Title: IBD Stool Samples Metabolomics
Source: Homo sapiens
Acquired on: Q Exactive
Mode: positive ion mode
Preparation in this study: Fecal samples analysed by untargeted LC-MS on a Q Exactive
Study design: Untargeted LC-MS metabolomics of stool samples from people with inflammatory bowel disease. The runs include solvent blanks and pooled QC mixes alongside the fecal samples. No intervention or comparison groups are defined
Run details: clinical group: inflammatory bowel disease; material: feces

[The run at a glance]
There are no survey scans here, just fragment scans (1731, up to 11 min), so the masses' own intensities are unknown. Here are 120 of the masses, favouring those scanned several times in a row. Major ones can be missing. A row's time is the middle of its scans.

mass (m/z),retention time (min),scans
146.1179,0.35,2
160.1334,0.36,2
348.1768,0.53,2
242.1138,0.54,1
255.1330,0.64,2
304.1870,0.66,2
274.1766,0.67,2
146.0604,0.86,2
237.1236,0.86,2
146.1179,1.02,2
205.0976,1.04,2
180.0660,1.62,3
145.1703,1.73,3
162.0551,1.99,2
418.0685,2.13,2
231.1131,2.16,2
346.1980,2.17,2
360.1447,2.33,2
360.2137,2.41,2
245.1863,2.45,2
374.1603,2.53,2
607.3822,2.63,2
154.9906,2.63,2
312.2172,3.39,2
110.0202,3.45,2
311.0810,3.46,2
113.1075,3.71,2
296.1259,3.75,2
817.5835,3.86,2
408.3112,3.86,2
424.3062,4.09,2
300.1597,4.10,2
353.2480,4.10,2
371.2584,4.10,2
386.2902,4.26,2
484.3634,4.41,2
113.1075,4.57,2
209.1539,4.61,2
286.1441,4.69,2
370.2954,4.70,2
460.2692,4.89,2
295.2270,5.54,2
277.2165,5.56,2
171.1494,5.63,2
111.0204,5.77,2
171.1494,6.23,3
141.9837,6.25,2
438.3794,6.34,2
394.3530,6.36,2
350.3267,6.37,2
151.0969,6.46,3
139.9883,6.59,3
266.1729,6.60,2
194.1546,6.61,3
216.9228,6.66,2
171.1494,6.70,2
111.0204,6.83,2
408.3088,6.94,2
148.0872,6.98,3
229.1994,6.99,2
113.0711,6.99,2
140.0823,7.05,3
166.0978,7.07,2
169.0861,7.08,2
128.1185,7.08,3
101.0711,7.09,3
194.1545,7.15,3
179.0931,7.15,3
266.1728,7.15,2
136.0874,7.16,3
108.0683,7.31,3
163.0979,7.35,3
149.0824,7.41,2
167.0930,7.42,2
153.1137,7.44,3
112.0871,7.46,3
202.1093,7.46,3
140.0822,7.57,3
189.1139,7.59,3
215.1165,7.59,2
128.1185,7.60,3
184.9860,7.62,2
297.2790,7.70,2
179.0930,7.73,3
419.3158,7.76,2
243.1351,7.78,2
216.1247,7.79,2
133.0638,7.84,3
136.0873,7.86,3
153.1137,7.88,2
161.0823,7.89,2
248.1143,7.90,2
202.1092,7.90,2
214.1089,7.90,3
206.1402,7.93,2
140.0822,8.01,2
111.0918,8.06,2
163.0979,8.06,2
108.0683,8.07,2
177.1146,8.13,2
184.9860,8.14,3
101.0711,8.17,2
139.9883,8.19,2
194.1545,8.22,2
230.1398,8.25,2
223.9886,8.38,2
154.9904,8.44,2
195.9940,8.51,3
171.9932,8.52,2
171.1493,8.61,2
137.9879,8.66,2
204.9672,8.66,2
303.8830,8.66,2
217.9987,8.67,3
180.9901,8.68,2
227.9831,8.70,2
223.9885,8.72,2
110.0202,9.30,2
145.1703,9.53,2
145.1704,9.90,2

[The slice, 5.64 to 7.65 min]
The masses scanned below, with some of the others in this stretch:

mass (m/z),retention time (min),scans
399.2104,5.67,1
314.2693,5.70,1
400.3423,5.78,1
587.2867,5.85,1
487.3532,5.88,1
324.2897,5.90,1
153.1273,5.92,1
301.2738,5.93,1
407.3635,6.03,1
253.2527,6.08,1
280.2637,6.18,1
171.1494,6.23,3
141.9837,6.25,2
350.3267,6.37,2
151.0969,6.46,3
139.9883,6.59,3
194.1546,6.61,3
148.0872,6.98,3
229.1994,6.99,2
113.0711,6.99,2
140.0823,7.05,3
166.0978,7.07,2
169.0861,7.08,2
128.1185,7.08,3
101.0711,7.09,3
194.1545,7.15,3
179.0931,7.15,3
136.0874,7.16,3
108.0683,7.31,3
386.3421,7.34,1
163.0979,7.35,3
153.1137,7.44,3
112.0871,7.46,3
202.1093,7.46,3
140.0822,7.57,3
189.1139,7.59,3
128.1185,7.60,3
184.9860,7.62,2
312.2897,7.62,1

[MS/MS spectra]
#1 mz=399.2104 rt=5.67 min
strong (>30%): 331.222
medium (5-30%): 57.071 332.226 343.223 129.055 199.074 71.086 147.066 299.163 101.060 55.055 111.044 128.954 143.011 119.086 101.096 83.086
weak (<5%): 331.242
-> Tentative composition C23H31N2O2S+.

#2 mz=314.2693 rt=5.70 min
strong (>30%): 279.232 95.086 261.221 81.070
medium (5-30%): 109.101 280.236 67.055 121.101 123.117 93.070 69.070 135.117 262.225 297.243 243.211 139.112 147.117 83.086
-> Composition C18H36NO3+; not identified further. Confidence 1.00.
Annotated peaks:
  297.243 = C18H33O3+ (NH3 lost)
  279.232 = C18H31O2+ (H2O + NH3 lost)
  261.221 = C18H29O+ (2 H2O + NH3 lost)
  243.211 = C18H27+
  147.117 = C11H15+
  139.112 = C9H15O+
  135.117 = C10H15+
  123.117 = C9H15+
  121.101 = C9H13+
  109.101 = C8H13+
  95.086 = C7H11+
  93.070 = C7H9+
  83.086 = C6H11+
  81.070 = C6H9+
  69.070 = C5H9+
  67.055 = C5H7+

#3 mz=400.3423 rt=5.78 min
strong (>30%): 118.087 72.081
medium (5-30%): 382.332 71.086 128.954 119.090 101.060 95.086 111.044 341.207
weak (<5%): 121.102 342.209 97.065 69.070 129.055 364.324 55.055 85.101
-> Composition C23H46NO4+; not identified further. Confidence 1.00.
Annotated peaks:
  382.332 = C23H44NO3+ (H2O lost)
  129.055 = C6H9O3+
  121.102 = C9H13+
  118.087 = C5H12NO2+
  111.044 = C6H7O2+
  101.060 = C5H9O2+
  97.065 = C6H9O+
  95.086 = C7H11+
  72.081 = C4H10N+
  71.086 = C5H11+
  69.070 = C5H9+

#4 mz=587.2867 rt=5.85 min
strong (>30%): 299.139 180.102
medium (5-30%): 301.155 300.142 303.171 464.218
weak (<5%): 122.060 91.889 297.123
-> C33H39N4O6+; most likely C33H38N4O6 as [M+H]+. No structure assigned. Confidence 0.98. Class: Tetrapyrroles and derivatives.
Candidates for C33H38N4O6 [M+H]+, with the chance of each:
  C=CC1=C(C)C(=Cc2[nH]c(Cc3[nH]c(CC4NC(=O)C(C)=C4C=C)c(C)c3CCC(=O)O)c(CCC(=O)O)c2C)NC1=O 44%
  something else 56%
Annotated peaks:
  464.218 = C26H30N3O5+
  303.171 = C17H23N2O3+
  301.155 = C17H21N2O3+
  299.139 = C17H19N2O3+
  180.102 = C10H14NO2+
  122.060 = C7H8NO+

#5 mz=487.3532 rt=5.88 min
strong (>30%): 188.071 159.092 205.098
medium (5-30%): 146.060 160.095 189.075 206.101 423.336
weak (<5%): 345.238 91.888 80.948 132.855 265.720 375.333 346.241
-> C29H47N2O4+; most likely C29H46N2O4 as [M+H]+. No structure assigned. Confidence 0.98. Class: Carboxylic acids and derivatives.
Candidates for C29H46N2O4 [M+H]+, with the chance of each:
  CCCCCCC(O)CCCCCCCCCCC(=O)NC(Cc1c[nH]c2ccccc12)C(=O)O (in silico) 9%
  CCCCCCCCCC(O)CCCCCCCC(=O)NC(Cc1c[nH]c2ccccc12)C(=O)O (in silico) 6%
  CCCCCCCC(O)CCCCCCCCCC(=O)NC(Cc1c[nH]c2ccccc12)C(=O)O (in silico) 5%
  something else 80%
Annotated peaks:
  205.098 = C11H13N2O2+
  188.071 = C11H10NO2+
  159.092 = C10H11N2+
  146.060 = C9H8NO+

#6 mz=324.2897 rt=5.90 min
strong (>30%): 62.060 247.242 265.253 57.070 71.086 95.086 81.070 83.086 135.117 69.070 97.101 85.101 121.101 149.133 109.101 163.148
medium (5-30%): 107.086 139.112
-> NAE 18:2, C20H37NO2, [M+H]+; N-acylethanolamine by its class-specific fragments.
Annotated peaks:
  265.253 = C18H33O+ (C2H5NO lost)
  247.242 = C18H31+ (C2H7NO2 lost)
  163.148 = C12H19+
  149.133 = C11H17+
  139.112 = C9H15O+
  135.117 = C10H15+
  121.101 = C9H13+
  109.101 = C8H13+
  107.086 = C8H11+
  97.101 = C7H13+
  95.086 = C7H11+
  85.101 = C6H13+
  83.086 = C6H11+
  81.070 = C6H9+
  71.086 = C5H11+
  69.070 = C5H9+
  62.060 = C2H8NO+
  57.070 = C4H9+

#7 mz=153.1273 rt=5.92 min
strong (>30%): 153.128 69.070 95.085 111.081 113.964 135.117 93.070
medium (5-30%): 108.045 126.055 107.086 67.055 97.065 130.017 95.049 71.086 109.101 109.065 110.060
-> Composition C10H17O+; not identified further. Confidence 1.00.
Annotated peaks:
  153.128 = C10H17O+ (precursor)
  135.117 = C10H15+ (H2O lost)
  111.081 = C7H11O+ (C3H6 lost)
  109.101 = C8H13+ (C2H4O lost)
  109.065 = C7H9O+ (C3H8 lost)
  107.086 = C8H11+ (C2H6O lost)
  97.065 = C6H9O+ (C4H8 lost)
  95.085 = C7H11+ (C3H6O lost)
  95.049 = C6H7O+ (C4H10 lost)
  93.070 = C7H9+ (C3H8O lost)
  71.086 = C5H11+ (C5H6O lost)
  69.070 = C5H9+ (C5H8O lost)
  67.055 = C5H7+ (C5H10O lost)

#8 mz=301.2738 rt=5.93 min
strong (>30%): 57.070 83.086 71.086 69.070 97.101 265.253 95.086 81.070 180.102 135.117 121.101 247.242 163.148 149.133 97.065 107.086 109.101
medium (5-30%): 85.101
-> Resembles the [M+H]+ spectrum of 16-hydroxypalmitic acid (O=C(O)CCCCCCCCCCCCCCCO, m/z 273.2424); the precursor differs by +C2H4. Likely C18H36O3, observed as [M+H]+. Likely change: C2H4 more (chain two carbons longer, or two methyls). The scaffold is a hypothesis.
Annotated peaks:
  265.253 = C18H33O+ (2 H2O lost)
  247.242 = C18H31+ (3 H2O lost)
  163.148 = C12H19+
  149.133 = C11H17+
  135.117 = C10H15+
  121.101 = C9H13+
  109.101 = C8H13+
  107.086 = C8H11+
  97.101 = C7H13+
  97.065 = C6H9O+
  95.086 = C7H11+
  85.101 = C6H13+
  83.086 = C6H11+
  81.070 = C6H9+
  71.086 = C5H11+
  69.070 = C5H9+
  57.070 = C4H9+

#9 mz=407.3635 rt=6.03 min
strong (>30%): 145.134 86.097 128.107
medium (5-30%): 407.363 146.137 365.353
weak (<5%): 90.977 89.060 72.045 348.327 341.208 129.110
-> C25H47N2O2+; most likely C25H46N2O2 as [M+H]+. No structure assigned. Confidence 0.95. Class: Carboximidic acids and derivatives.
Annotated peaks:
  407.363 = C25H47N2O2+ (precursor)
  365.353 = C23H45N2O+ (C2H2O lost)
  145.134 = C7H17N2O+
  128.107 = C7H14NO+
  86.097 = C5H12N+
  72.045 = C3H6NO+

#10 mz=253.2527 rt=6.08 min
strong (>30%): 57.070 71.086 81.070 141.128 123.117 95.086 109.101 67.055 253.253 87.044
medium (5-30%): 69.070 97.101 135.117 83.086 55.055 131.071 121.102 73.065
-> Composition C17H33O+; not identified further. Confidence 1.00.
Annotated peaks:
  253.253 = C17H33O+ (precursor)
  141.128 = C9H17O+
  135.117 = C10H15+
  123.117 = C9H15+
  121.102 = C9H13+
  109.101 = C8H13+
  97.101 = C7H13+
  95.086 = C7H11+
  83.086 = C6H11+
  81.070 = C6H9+
  73.065 = C4H9O+
  71.086 = C5H11+
  69.070 = C5H9+
  67.055 = C5H7+
  57.070 = C4H9+
  55.055 = C4H7+

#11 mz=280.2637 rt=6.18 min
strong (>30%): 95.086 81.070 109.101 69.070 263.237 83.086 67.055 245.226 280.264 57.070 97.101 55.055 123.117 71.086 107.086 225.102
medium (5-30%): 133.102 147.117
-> Composition C18H34NO+; not identified further. Confidence 1.00. Class: Fatty Acyls.
Annotated peaks:
  280.264 = C18H34NO+ (precursor)
  263.237 = C18H31O+ (NH3 lost)
  245.226 = C18H29+ (H2O + NH3 lost)
  147.117 = C11H15+
  133.102 = C10H13+
  123.117 = C9H15+
  109.101 = C8H13+
  107.086 = C8H11+
  97.101 = C7H13+
  95.086 = C7H11+
  83.086 = C6H11+
  81.070 = C6H9+
  71.086 = C5H11+
  69.070 = C5H9+
  67.055 = C5H7+
  57.070 = C4H9+
  55.055 = C4H7+

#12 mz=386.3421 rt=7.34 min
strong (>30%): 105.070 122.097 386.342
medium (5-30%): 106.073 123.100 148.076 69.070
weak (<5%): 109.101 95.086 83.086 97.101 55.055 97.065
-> A weak lead: FA 18:1 amide of phenethylamine, C26H43NO, [M+H]+. Confidence 0.52.
Annotated peaks:
  386.342 = C26H44NO+ (precursor)
  148.076 = C9H10NO+
  122.097 = C8H12N+
  109.101 = C8H13+
  105.070 = C8H9+
  69.070 = C5H9+

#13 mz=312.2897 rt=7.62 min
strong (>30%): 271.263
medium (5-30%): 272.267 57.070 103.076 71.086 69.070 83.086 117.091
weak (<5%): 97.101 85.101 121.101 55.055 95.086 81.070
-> Tentative composition C19H38NO2+. Confidence 0.70.
Annotated peaks:
  271.263 = C17H35O2+ (C2H3N lost)
  117.091 = C6H13O2+
  103.076 = C5H11O2+
  97.101 = C7H13+
  83.086 = C6H11+
  71.086 = C5H11+
  69.070 = C5H9+
  57.070 = C4H9+

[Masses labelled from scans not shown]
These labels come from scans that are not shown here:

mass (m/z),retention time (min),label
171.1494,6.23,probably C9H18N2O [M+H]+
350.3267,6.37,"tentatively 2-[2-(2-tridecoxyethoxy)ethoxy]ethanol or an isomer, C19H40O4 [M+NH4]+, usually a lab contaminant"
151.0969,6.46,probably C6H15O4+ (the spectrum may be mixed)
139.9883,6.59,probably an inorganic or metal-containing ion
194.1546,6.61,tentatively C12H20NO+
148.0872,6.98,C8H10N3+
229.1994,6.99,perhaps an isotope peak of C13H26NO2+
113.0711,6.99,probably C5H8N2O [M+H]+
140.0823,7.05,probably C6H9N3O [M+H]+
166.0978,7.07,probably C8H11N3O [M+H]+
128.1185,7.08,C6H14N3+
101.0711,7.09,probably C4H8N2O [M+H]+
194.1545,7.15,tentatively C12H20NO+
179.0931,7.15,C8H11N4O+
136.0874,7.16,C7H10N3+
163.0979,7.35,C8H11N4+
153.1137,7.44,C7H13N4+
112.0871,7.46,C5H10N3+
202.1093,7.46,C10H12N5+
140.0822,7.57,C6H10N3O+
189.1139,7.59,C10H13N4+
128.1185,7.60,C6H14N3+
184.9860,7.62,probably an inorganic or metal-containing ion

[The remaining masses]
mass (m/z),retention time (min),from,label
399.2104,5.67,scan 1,tentatively C23H31N2O2S+
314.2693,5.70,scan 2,C18H36NO3+
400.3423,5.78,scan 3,C23H46NO4+
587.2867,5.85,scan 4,probably C33H38N4O6 [M+H]+
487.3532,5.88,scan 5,probably C29H46N2O4 [M+H]+
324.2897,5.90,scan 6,"NAE 18:2, C20H37NO2 [M+H]+"
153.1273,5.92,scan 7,C10H17O+
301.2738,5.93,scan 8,probably C18H36O3 [M+H]+
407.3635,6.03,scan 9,probably C25H46N2O2 [M+H]+
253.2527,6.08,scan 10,C17H33O+
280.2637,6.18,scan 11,C18H34NO+
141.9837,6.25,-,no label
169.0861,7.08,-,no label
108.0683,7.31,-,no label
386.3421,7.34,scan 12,"tentatively FA 18:1 amide of phenethylamine, C26H43NO [M+H]+"
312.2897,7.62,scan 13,tentatively C19H38NO2+